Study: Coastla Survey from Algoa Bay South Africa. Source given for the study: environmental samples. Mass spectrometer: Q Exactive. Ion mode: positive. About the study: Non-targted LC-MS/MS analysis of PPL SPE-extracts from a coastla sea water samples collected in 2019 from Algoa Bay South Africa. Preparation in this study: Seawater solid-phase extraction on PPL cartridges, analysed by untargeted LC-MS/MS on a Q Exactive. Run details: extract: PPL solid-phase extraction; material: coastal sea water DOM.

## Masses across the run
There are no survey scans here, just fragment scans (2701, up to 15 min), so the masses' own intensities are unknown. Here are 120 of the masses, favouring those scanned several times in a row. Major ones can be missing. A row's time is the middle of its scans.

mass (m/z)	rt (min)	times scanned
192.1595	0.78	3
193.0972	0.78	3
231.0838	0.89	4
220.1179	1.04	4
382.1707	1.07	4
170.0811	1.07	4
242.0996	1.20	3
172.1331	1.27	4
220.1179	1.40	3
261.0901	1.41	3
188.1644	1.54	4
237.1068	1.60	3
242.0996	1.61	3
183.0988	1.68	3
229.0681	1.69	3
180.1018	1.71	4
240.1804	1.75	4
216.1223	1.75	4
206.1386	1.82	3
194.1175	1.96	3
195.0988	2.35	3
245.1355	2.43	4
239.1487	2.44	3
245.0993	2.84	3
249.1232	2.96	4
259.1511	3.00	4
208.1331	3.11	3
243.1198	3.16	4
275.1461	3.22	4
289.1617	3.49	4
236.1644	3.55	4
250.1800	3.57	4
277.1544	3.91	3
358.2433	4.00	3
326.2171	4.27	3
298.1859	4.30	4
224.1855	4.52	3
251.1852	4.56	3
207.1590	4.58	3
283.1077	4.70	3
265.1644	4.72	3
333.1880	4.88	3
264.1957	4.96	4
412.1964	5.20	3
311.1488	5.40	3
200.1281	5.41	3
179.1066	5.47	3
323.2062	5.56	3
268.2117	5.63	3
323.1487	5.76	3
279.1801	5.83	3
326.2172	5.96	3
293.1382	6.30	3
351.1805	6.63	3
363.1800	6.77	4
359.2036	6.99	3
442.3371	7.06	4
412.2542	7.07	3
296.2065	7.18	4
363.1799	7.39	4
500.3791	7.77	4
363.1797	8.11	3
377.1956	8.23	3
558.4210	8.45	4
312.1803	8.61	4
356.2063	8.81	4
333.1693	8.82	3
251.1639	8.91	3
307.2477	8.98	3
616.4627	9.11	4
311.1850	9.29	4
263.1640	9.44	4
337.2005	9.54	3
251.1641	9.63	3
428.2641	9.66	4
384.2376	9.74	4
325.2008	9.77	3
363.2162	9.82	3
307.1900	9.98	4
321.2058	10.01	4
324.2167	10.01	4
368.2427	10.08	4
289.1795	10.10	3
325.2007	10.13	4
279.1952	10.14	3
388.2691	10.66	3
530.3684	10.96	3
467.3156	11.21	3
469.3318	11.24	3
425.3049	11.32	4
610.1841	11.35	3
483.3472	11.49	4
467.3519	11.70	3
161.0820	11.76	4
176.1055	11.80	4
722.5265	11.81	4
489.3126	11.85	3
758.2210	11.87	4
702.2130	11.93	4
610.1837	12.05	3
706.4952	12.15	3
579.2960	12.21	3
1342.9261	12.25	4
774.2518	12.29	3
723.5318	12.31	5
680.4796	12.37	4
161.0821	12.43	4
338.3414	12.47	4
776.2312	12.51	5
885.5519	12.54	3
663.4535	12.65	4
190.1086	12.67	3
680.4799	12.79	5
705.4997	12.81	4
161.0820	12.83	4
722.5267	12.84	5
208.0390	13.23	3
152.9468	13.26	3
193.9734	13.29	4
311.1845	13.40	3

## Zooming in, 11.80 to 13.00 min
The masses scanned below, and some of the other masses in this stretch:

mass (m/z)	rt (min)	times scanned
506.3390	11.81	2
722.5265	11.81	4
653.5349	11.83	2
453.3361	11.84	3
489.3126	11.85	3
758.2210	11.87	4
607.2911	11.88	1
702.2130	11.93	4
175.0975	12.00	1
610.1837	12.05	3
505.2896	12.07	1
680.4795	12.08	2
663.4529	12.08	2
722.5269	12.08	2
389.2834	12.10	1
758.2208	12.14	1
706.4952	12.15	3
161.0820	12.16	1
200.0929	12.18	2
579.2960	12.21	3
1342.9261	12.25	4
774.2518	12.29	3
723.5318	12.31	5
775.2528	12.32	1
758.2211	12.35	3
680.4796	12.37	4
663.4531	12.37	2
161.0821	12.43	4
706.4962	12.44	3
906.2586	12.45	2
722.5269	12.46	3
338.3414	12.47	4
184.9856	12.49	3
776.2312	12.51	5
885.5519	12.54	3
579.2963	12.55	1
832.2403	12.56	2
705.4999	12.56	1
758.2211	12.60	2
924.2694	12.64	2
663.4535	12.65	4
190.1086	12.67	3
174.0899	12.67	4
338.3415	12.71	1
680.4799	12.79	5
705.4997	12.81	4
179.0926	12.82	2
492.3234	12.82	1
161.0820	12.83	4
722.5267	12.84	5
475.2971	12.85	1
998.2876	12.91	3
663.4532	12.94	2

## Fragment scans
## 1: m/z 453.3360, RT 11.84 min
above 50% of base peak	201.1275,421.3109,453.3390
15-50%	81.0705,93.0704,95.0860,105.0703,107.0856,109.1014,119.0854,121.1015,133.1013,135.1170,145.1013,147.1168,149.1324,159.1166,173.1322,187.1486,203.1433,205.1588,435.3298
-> Composition C30H45O3+; not identified further. Estimated probability 1.00.
Assigned peaks:
- 453.3390: C30H45O3+ precursor
- 421.3109: C29H41O2+
- 205.1588: C14H21O+
- 203.1433: C14H19O+
- 201.1275: C14H17O+
- 187.1486: C14H19+
- 173.1322: C13H17+
- 159.1166: C12H15+
- 149.1324: C11H17+
- 147.1168: C11H15+
- 145.1013: C11H13+
- 135.1170: C10H15+
- 119.0854: C9H11+
- 109.1014: C8H13+
- 107.0856: C8H11+
- 105.0703: C8H9+
- 95.0860: C7H11+
- 93.0704: C7H9+
- 81.0705: C6H9+

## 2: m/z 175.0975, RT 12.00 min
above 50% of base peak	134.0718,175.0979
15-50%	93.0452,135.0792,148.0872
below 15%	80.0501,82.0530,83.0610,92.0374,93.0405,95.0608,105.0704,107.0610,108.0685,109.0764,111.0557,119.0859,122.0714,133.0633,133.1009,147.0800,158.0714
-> Composition C9H11N4+; not identified further. Estimated probability 0.97.
Assigned peaks:
- 175.0979: C9H11N4+ precursor
- 158.0714: C9H8N3+
- 148.0872: C8H10N3+
- 135.0792: C7H9N3+•
- 134.0718: C7H8N3+
- 122.0714: C6H8N3+
- 107.0610: C6H7N2+
- 95.0608: C5H7N2+
- 93.0452: C5H5N2+
- 92.0374: C5H4N2+•
- 83.0610: C4H7N2+
- 80.0501: C5H6N+

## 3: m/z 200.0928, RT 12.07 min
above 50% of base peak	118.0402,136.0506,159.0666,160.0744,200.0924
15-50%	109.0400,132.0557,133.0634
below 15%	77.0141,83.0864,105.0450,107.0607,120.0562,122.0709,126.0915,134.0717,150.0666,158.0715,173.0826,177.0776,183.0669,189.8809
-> Composition C10H10N5+; not identified further. Estimated probability 0.93.
Assigned peaks:
- 200.0924: C10H10N5+ precursor
- 173.0826: C9H9N4+
- 160.0744: C8H8N4+•
- 159.0666: C8H7N4+
- 133.0634: C7H7N3+•
- 132.0557: C7H6N3+
- 122.0709: C6H8N3+
- 118.0402: C6H4N3+

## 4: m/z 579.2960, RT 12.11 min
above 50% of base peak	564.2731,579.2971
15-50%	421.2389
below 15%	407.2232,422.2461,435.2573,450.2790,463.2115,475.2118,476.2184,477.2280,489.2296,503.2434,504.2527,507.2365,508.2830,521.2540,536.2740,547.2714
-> Ion C35H39N4O4+, likely [M+H]+ of C35H38N4O4; structure open. Estimated probability 0.95. Likely class: Tetrapyrroles and derivatives.
Assigned peaks:
- 579.2971: C35H39N4O4+ precursor
- 564.2731: C34H36N4O4+•
- 547.2714: C34H35N4O3+
- 504.2527: C34H34NO3+
- 489.2296: C31H29N4O2+
- 477.2280: C30H29N4O2+
- 475.2118: C30H27N4O2+
- 421.2389: C28H29N4+
- 407.2232: C27H27N4+
Chance of each structure for C35H38N4O4 [M+H]+:
- CCC1=C(C)C2=NC1=CC1=C(C)C3=C(O)CC(=C4NC(=C(C)C5=NC(=C2)C(C(C)=O)=C5C)C(C)C4CCC(=O)OC)C3=N1: 0.13
- CCC(O)=C1C2=NC(=C1C)C=C1NC(=C3CC(=O)C4=C(C)C(=CC5=NC(=C2)C(C)=C5CC)N=C34)C(CCC(=O)OC)C1C: 0.06
- other: 0.81

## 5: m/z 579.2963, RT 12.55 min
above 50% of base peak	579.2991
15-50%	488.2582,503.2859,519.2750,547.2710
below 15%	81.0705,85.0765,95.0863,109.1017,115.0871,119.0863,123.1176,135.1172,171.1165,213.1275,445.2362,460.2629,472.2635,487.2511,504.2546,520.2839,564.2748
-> Ion C35H39N4O4+, likely [M+H]+ of C35H38N4O4; structure open. Estimated probability 0.88. Likely class: Tetrapyrroles and derivatives. A better scan would help confirm this.
Assigned peaks:
- 579.2991: C35H39N4O4+ precursor
- 564.2748: C34H36N4O4+•
- 547.2710: C34H35N4O3+
- 519.2750: C33H35N4O2+
- 504.2546: C34H34NO3+
- 488.2582: C34H34NO2+
- 487.2511: C34H33NO2+•
- 472.2635: C34H34NO+
- 460.2629: C33H34NO+
- 213.1275: C15H17O+
- 171.1165: C13H15+
- 135.1172: C10H15+
- 123.1176: C9H15+
- 119.0863: C9H11+
- 115.0871: C5H11N2O+
- 109.1017: C8H13+
- 95.0863: C7H11+
- 85.0765: C4H9N2+
- 81.0705: C6H9+
Chance of each structure for C35H38N4O4 [M+H]+:
- CCC1=C(C)C2=NC1=CC1=C(C)C3=C(O)CC(=C4NC(=C(C)C5=NC(=C2)C(C(C)=O)=C5C)C(C)C4CCC(=O)OC)C3=N1: 0.10
- CCC(O)=C1C2=NC(=C1C)C=C1NC(=C3CC(=O)C4=C(C)C(=CC5=NC(=C2)C(C)=C5CC)N=C34)C(CCC(=O)OC)C1C: 0.04
- other: 0.86

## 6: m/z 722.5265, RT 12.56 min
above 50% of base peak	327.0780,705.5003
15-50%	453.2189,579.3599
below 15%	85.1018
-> Best ion formula, uncertain: C45H73NO4P+. Estimated probability 0.51.
Assigned peaks:
- 705.5003: C45H70O4P+
- 579.3599: C36H52O4P+
- 453.2189: C27H34O4P+
- 327.0780: C18H16O4P+
- 85.1018: C6H13+
Chance of each structure for C45H69O4P [M+NH4]+:
- tris(4-nonylphenyl) phosphate, CCCCCCCCCc1ccc(OP(=O)(Oc2ccc(CCCCCCCCC)cc2)Oc2ccc(CCCCCCCCC)cc2)cc1: 0.20
- tris(2-nonylphenyl) phosphate, CCCCCCCCCc1ccccc1OP(=O)(Oc1ccccc1CCCCCCCCC)Oc1ccccc1CCCCCCCCC: 0.05
- (3-nonylphenyl) bis(4-nonylphenyl) phosphate, CCCCCCCCCc1ccc(OP(=O)(Oc2ccc(CCCCCCCCC)cc2)Oc2cccc(CCCCCCCCC)c2)cc1: 0.03
- CC(C)CCCCCCc1ccc(OP(=O)(Oc2ccc(CCCCCCC(C)C)cc2)Oc2ccc(CCCCCCC(C)C)cc2)cc1 (in silico): 0.03
- other: 0.69

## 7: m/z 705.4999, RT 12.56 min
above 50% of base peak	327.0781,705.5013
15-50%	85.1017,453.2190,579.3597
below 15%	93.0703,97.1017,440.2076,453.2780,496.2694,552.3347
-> Ion C45H70O4P+, likely [M+H]+ of C45H69O4P; structure open. Estimated probability 0.74.
Assigned peaks:
- 705.5013: C45H70O4P+ precursor
- 579.3597: C36H52O4P+
- 453.2190: C27H34O4P+
- 327.0781: C18H16O4P+
- 85.1017: C6H13+
Chance of each structure for C45H69O4P [M+H]+:
- tris(2-nonylphenyl) phosphate, CCCCCCCCCc1ccccc1OP(=O)(Oc1ccccc1CCCCCCCCC)Oc1ccccc1CCCCCCCCC: 0.16
- CCCCCCC(C)(C)c1ccc(OP(=O)(Oc2ccc(C(C)(C)CCCCCC)cc2)Oc2ccc(C(C)(C)CCCCCC)cc2)cc1 (in silico): 0.06
- tris(4-nonylphenyl) phosphate, CCCCCCCCCc1ccc(OP(=O)(Oc2ccc(CCCCCCCCC)cc2)Oc2ccc(CCCCCCCCC)cc2)cc1: 0.05
- other: 0.73

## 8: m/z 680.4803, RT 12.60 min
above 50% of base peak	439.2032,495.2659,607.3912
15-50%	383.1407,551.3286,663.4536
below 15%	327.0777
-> Likely Tris(2,4-di-tert-butylphenyl)phosphate, CC(C)(C)c1ccc(OP(=O)(Oc2ccc(C(C)(C)C)cc2C(C)(C)C)Oc2ccc(C(C)(C)C)cc2C(C)(C)C)c(C(C)(C)C)c1 (C42H63O4P, [M+NH4]+). Estimated probability 0.84. Likely class: Organic phosphoric acids and derivatives.
Assigned peaks:
- 663.4536: C42H64O4P+
- 607.3912: C38H56O4P+
- 551.3286: C34H48O4P+
- 495.2659: C30H40O4P+
- 439.2032: C26H32O4P+
- 383.1407: C22H24O4P+
- 327.0777: C18H16O4P+
Chance of each structure for C42H63O4P [M+NH4]+:
- Tris(2,4-di-tert-butylphenyl)phosphate, CC(C)(C)c1ccc(OP(=O)(Oc2ccc(C(C)(C)C)cc2C(C)(C)C)Oc2ccc(C(C)(C)C)cc2C(C)(C)C)c(C(C)(C)C)c1: 0.84
- other: 0.16

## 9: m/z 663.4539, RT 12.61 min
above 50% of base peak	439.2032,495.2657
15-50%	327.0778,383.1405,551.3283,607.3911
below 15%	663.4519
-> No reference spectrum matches. Formula candidates: C42H64O4P+ 0.51. If right, neutral C42H63O4P, [M+H]+. If C42H64O4P+: assigned ions: 607.3911 C38H56O4P+, 551.3283 C34H48O4P+, 495.2657 C30H40O4P+, 439.2032 C26H32O4P+, 383.1405 C22H24O4P+, 327.0778 C18H16O4P+. Mass differences fit C4H8 to 607.3911.

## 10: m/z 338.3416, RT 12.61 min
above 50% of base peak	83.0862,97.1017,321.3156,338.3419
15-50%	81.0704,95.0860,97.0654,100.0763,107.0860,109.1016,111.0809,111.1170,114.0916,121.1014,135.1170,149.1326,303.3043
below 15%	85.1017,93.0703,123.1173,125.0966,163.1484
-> Ion C22H44NO+, likely [M+H]+ of C22H43NO; structure open. Estimated probability 0.97. Likely class: Fatty Acyls.
Assigned peaks:
- 338.3419: C22H44NO+ precursor
- 321.3156: C22H41O+
- 303.3043: C22H39+
- 163.1484: C12H19+
- 149.1326: C11H17+
- 135.1170: C10H15+
- 125.0966: C8H13O+
- 123.1173: C9H15+
- 114.0916: C6H12NO+
- 111.1170: C8H15+
- 111.0809: C7H11O+
- 109.1016: C8H13+
- 107.0860: C8H11+
- 100.0763: C5H10NO+
- 97.1017: C7H13+
- 97.0654: C6H9O+
- 95.0860: C7H11+
- 93.0703: C7H9+
- 85.1017: C6H13+
- 83.0862: C6H11+
- 81.0704: C6H9+

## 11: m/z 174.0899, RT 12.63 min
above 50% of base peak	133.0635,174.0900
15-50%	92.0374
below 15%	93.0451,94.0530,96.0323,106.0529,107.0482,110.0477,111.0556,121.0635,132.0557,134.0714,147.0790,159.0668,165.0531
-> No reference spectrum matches. No formula scored well. Mass differences fit HCN to 147.0790. By mass alone: 134.0714 C7H8N3+, 132.0557 C7H6N3+.

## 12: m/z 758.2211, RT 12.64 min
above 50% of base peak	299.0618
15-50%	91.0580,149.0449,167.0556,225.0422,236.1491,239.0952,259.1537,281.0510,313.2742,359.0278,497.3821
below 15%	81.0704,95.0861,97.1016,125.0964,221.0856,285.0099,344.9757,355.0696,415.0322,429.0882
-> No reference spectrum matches. No formula scored well. By mass alone: 149.0449 C5H9O5+, 125.0964 C8H13O+, 97.1016 C7H13+.

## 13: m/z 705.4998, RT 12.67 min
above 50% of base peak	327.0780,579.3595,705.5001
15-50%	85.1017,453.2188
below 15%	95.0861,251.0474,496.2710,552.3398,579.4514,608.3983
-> Ion C45H70O4P+, likely [M+H]+ of C45H69O4P; structure open. Estimated probability 0.75.
Assigned peaks:
- 705.5001: C45H70O4P+ precursor
- 579.3595: C36H52O4P+
- 453.2188: C27H34O4P+
- 327.0780: C18H16O4P+
- 85.1017: C6H13+
Chance of each structure for C45H69O4P [M+H]+:
- tris(2-nonylphenyl) phosphate, CCCCCCCCCc1ccccc1OP(=O)(Oc1ccccc1CCCCCCCCC)Oc1ccccc1CCCCCCCCC: 0.16
- CCCCCCC(C)(C)c1ccc(OP(=O)(Oc2ccc(C(C)(C)CCCCCC)cc2)Oc2ccc(C(C)(C)CCCCCC)cc2)cc1 (in silico): 0.06
- tris(4-nonylphenyl) phosphate, CCCCCCCCCc1ccc(OP(=O)(Oc2ccc(CCCCCCCCC)cc2)Oc2ccc(CCCCCCCCC)cc2)cc1: 0.05
- other: 0.73

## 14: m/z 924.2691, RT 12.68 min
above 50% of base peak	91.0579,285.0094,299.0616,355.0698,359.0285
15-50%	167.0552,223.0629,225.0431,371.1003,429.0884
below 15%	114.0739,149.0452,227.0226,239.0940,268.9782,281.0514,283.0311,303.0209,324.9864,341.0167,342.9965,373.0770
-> Reads as siloxane background ion. Estimated probability 0.95.

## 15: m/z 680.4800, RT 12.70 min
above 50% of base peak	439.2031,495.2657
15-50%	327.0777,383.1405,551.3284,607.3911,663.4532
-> Likely Tris(2,4-di-tert-butylphenyl)phosphate, CC(C)(C)c1ccc(OP(=O)(Oc2ccc(C(C)(C)C)cc2C(C)(C)C)Oc2ccc(C(C)(C)C)cc2C(C)(C)C)c(C(C)(C)C)c1 (C42H63O4P, [M+NH4]+). Estimated probability 0.84. Likely class: Organic phosphoric acids and derivatives.
Assigned peaks:
- 663.4532: C42H64O4P+
- 607.3911: C38H56O4P+
- 551.3284: C34H48O4P+
- 495.2657: C30H40O4P+
- 439.2031: C26H32O4P+
- 383.1405: C22H24O4P+
- 327.0777: C18H16O4P+
Chance of each structure for C42H63O4P [M+NH4]+:
- Tris(2,4-di-tert-butylphenyl)phosphate, CC(C)(C)c1ccc(OP(=O)(Oc2ccc(C(C)(C)C)cc2C(C)(C)C)Oc2ccc(C(C)(C)C)cc2C(C)(C)C)c(C(C)(C)C)c1: 0.84
- other: 0.16

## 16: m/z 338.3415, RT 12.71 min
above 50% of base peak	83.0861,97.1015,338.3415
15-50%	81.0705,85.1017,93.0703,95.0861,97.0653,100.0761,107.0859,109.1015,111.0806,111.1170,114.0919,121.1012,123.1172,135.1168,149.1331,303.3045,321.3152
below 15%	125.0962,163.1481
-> Ion C22H44NO+, likely [M+H]+ of C22H43NO; structure open. Estimated probability 0.97. Likely class: Fatty Acyls.
Assigned peaks:
- 338.3415: C22H44NO+ precursor
- 321.3152: C22H41O+
- 303.3045: C22H39+
- 163.1481: C12H19+
- 149.1331: C11H17+
- 135.1168: C10H15+
- 125.0962: C8H13O+
- 123.1172: C9H15+
- 114.0919: C6H12NO+
- 111.1170: C8H15+
- 111.0806: C7H11O+
- 109.1015: C8H13+
- 107.0859: C8H11+
- 100.0761: C5H10NO+
- 97.1015: C7H13+
- 97.0653: C6H9O+
- 95.0861: C7H11+
- 93.0703: C7H9+
- 85.1017: C6H13+
- 83.0861: C6H11+
- 81.0705: C6H9+

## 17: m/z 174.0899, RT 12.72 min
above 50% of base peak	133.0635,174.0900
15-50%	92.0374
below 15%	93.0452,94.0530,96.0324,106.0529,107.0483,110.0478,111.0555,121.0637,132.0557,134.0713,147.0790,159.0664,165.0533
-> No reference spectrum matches. No formula scored well. By mass alone: 132.0557 C7H6N3+.

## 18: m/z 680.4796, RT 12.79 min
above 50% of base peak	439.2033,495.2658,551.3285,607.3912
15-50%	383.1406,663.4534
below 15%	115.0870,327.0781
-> Likely Tris(2,4-di-tert-butylphenyl)phosphate, CC(C)(C)c1ccc(OP(=O)(Oc2ccc(C(C)(C)C)cc2C(C)(C)C)Oc2ccc(C(C)(C)C)cc2C(C)(C)C)c(C(C)(C)C)c1 (C42H63O4P, [M+NH4]+). Estimated probability 0.84. Likely class: Organic phosphoric acids and derivatives.
Assigned peaks:
- 663.4534: C42H64O4P+
- 607.3912: C38H56O4P+
- 551.3285: C34H48O4P+
- 495.2658: C30H40O4P+
- 439.2033: C26H32O4P+
- 383.1406: C22H24O4P+
- 327.0781: C18H16O4P+
Chance of each structure for C42H63O4P [M+NH4]+:
- Tris(2,4-di-tert-butylphenyl)phosphate, CC(C)(C)c1ccc(OP(=O)(Oc2ccc(C(C)(C)C)cc2C(C)(C)C)Oc2ccc(C(C)(C)C)cc2C(C)(C)C)c(C(C)(C)C)c1: 0.84
- other: 0.16

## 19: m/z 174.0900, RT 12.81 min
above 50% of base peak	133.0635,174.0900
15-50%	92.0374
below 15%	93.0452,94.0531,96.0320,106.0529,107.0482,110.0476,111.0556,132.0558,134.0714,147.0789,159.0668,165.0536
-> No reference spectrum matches. No formula scored well. By mass alone: 132.0558 C7H6N3+.

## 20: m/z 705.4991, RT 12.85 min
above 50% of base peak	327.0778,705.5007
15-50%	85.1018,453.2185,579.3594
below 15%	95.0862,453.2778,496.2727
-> Best ion formula, uncertain: C45H70O4P+. Estimated probability 0.67.
Assigned peaks:
- 705.5007: C45H70O4P+ precursor
- 579.3594: C36H52O4P+
- 453.2185: C27H34O4P+
- 327.0778: C18H16O4P+
- 85.1018: C6H13+
Chance of each structure for C45H69O4P [M+H]+:
- tris(2-nonylphenyl) phosphate, CCCCCCCCCc1ccccc1OP(=O)(Oc1ccccc1CCCCCCCCC)Oc1ccccc1CCCCCCCCC: 0.09
- tris[2-(7-methyloctyl)phenyl] phosphate, CC(C)CCCCCCc1ccccc1OP(=O)(Oc1ccccc1CCCCCCC(C)C)Oc1ccccc1CCCCCCC(C)C: 0.07
- tris(4-nonylphenyl) phosphate, CCCCCCCCCc1ccc(OP(=O)(Oc2ccc(CCCCCCCCC)cc2)Oc2ccc(CCCCCCCCC)cc2)cc1: 0.07
- CCCCCCC(C)(C)c1ccc(OP(=O)(Oc2ccc(C(C)(C)CCCCCC)cc2)Oc2ccc(C(C)(C)CCCCCC)cc2)cc1 (in silico): 0.04
- other: 0.73

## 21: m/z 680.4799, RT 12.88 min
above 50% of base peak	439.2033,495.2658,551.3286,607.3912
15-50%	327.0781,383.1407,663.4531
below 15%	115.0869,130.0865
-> Likely Tris(2,4-di-tert-butylphenyl)phosphate, CC(C)(C)c1ccc(OP(=O)(Oc2ccc(C(C)(C)C)cc2C(C)(C)C)Oc2ccc(C(C)(C)C)cc2C(C)(C)C)c(C(C)(C)C)c1 (C42H63O4P, [M+NH4]+). Estimated probability 0.84. Likely class: Organic phosphoric acids and derivatives.
Assigned peaks:
- 663.4531: C42H64O4P+
- 607.3912: C38H56O4P+
- 551.3286: C34H48O4P+
- 495.2658: C30H40O4P+
- 439.2033: C26H32O4P+
- 383.1407: C22H24O4P+
- 327.0781: C18H16O4P+
Chance of each structure for C42H63O4P [M+NH4]+:
- Tris(2,4-di-tert-butylphenyl)phosphate, CC(C)(C)c1ccc(OP(=O)(Oc2ccc(C(C)(C)C)cc2C(C)(C)C)Oc2ccc(C(C)(C)C)cc2C(C)(C)C)c(C(C)(C)C)c1: 0.84
- other: 0.16

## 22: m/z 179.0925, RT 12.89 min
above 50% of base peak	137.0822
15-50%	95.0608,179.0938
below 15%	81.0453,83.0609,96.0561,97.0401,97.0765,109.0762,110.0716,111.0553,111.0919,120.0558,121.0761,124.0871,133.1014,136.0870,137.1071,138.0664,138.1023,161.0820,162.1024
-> Ion C8H11N4O+, likely [M+H]+ of C8H10N4O; structure open. Estimated probability 0.81.
Assigned peaks:
- 179.0938: C8H11N4O+ precursor
- 161.0820: C8H9N4+
- 138.0664: C6H8N3O+
- 137.0822: C6H9N4+
- 136.0870: C7H10N3+
- 124.0871: C6H10N3+
- 121.0761: C7H9N2+
- 120.0558: C6H6N3+
- 111.0919: C6H11N2+
- 111.0553: C5H7N2O+
- 110.0716: C5H8N3+
- 97.0765: C5H9N2+
- 96.0561: C4H6N3+
- 95.0608: C5H7N2+
- 81.0453: C4H5N2+

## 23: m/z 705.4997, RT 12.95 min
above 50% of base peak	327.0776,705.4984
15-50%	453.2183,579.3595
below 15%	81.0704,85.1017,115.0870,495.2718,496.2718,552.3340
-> Best ion formula, uncertain: C45H70O4P+. Estimated probability 0.67. Likely class: Organic phosphoric acids and derivatives.
Assigned peaks:
- 705.4984: C45H70O4P+ precursor
- 579.3595: C36H52O4P+
- 453.2183: C27H34O4P+
- 327.0776: C18H16O4P+
- 85.1017: C6H13+
Chance of each structure for C45H69O4P [M+H]+:
- tris(2-nonylphenyl) phosphate, CCCCCCCCCc1ccccc1OP(=O)(Oc1ccccc1CCCCCCCCC)Oc1ccccc1CCCCCCCCC: 0.09
- tris[2-(7-methyloctyl)phenyl] phosphate, CC(C)CCCCCCc1ccccc1OP(=O)(Oc1ccccc1CCCCCCC(C)C)Oc1ccccc1CCCCCCC(C)C: 0.07
- tris(4-nonylphenyl) phosphate, CCCCCCCCCc1ccc(OP(=O)(Oc2ccc(CCCCCCCCC)cc2)Oc2ccc(CCCCCCCCC)cc2)cc1: 0.07
- CCCCCCC(C)(C)c1ccc(OP(=O)(Oc2ccc(C(C)(C)CCCCCC)cc2)Oc2ccc(C(C)(C)CCCCCC)cc2)cc1 (in silico): 0.04
- other: 0.73

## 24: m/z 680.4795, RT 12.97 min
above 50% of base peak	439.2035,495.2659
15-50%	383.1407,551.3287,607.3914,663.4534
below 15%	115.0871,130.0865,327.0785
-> Likely Tris(2,4-di-tert-butylphenyl)phosphate, CC(C)(C)c1ccc(OP(=O)(Oc2ccc(C(C)(C)C)cc2C(C)(C)C)Oc2ccc(C(C)(C)C)cc2C(C)(C)C)c(C(C)(C)C)c1 (C42H63O4P, [M+NH4]+). Estimated probability 0.84. Likely class: Organic phosphoric acids and derivatives.
Assigned peaks:
- 663.4534: C42H64O4P+
- 607.3914: C38H56O4P+
- 551.3287: C34H48O4P+
- 495.2659: C30H40O4P+
- 439.2035: C26H32O4P+
- 383.1407: C22H24O4P+
- 327.0785: C18H16O4P+
Chance of each structure for C42H63O4P [M+NH4]+:
- Tris(2,4-di-tert-butylphenyl)phosphate, CC(C)(C)c1ccc(OP(=O)(Oc2ccc(C(C)(C)C)cc2C(C)(C)C)Oc2ccc(C(C)(C)C)cc2C(C)(C)C)c(C(C)(C)C)c1: 0.84
- other: 0.16

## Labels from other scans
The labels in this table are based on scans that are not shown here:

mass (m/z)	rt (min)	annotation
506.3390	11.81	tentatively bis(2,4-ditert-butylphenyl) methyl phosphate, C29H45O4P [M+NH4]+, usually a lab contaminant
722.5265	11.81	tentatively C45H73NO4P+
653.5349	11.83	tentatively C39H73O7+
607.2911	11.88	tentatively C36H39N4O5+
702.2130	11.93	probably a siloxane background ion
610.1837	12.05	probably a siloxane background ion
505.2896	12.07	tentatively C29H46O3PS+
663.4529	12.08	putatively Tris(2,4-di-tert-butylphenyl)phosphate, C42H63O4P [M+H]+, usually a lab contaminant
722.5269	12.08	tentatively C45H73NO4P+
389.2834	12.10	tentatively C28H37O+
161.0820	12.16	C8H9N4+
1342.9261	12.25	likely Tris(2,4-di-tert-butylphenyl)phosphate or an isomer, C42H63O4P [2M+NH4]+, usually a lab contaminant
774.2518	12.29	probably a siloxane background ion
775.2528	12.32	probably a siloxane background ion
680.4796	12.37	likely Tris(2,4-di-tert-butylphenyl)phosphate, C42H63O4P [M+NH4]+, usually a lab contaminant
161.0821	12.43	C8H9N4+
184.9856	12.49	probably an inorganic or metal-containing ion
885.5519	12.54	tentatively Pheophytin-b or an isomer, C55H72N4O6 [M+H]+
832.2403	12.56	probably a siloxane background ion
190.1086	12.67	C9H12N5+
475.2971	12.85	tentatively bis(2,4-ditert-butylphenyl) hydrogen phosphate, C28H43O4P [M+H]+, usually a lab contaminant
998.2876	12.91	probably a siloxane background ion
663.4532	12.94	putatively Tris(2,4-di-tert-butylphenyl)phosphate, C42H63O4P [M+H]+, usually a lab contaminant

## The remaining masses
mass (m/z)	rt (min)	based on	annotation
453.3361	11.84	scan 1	C30H45O3+
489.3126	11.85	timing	probably [M+H]+ of the molecule that gives 506.3390 (tentatively bis(2,4-ditert-butylphenyl) methyl phosphate), usually a lab contaminant
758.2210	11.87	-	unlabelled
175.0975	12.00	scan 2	C9H11N4+
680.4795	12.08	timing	probably [M+NH4]+ of the molecule that gives 663.4529 (putatively Tris(2,4-di-tert-butylphenyl)phosphate), usually a lab contaminant
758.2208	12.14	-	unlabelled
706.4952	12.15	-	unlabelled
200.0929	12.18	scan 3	C10H10N5+
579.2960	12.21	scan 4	probably C35H38N4O4 [M+H]+
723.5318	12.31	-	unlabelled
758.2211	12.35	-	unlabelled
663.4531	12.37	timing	probably [M+H]+ of the molecule that gives 680.4796 (likely Tris(2,4-di-tert-butylphenyl)phosphate), usually a lab contaminant
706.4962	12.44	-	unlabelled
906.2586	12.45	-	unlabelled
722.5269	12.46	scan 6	tentatively C45H73NO4P+
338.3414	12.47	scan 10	probably C22H43NO [M+H]+
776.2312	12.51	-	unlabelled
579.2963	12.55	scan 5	probably C35H38N4O4 [M+H]+
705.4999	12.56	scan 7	probably C45H69O4P [M+H]+
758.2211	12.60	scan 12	unlabelled
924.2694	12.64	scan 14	probably a siloxane background ion
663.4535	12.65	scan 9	unlabelled
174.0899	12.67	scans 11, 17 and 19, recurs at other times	unlabelled (perhaps background, or a peak's tail)
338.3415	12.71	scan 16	probably C22H43NO [M+H]+
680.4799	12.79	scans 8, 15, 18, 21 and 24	likely Tris(2,4-di-tert-butylphenyl)phosphate, C42H63O4P [M+NH4]+, usually a lab contaminant
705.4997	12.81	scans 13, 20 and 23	probably C45H69O4P [M+H]+
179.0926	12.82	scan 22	probably C8H10N4O [M+H]+
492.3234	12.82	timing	probably [M+NH4]+ of the molecule that gives 475.2971 (C28H43O4P), usually a lab contaminant
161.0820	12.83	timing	probably [M+H-H2O]+ of the molecule that gives 179.0926 (C8H10N4O)
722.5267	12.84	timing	probably [M+NH4]+ of the molecule that gives 705.4997 (C45H69O4P)

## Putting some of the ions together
- At 11.81 min, 2 masses probably come from one molecule, tentatively bis(2,4-ditert-butylphenyl) methyl phosphate (C29H45O4P), usually a lab contaminant: 506.3390 [M+NH4]+ and 489.3126 [M+H]+.
- At 12.08 min, 2 masses probably come from one molecule, putatively Tris(2,4-di-tert-butylphenyl)phosphate (C42H63O4P), usually a lab contaminant: 663.4529 [M+H]+ and 680.4795 [M+NH4]+.
- At 12.37 min, 2 masses probably come from one molecule, likely Tris(2,4-di-tert-butylphenyl)phosphate (C42H63O4P), usually a lab contaminant: 680.4796 [M+NH4]+ and 663.4531 [M+H]+.
- At 12.81 min, 2 masses probably come from one molecule, C45H69O4P: 705.4997 [M+H]+ and 722.5267 [M+NH4]+.
- At 12.82 min, 2 masses probably come from one molecule, C8H10N4O: 179.0926 [M+H]+ and 161.0820 [M+H-H2O]+.
- At 12.85 min, 2 masses probably come from one molecule, tentatively bis(2,4-ditert-butylphenyl) hydrogen phosphate (C28H43O4P), usually a lab contaminant: 475.2971 [M+H]+ and 492.3234 [M+NH4]+.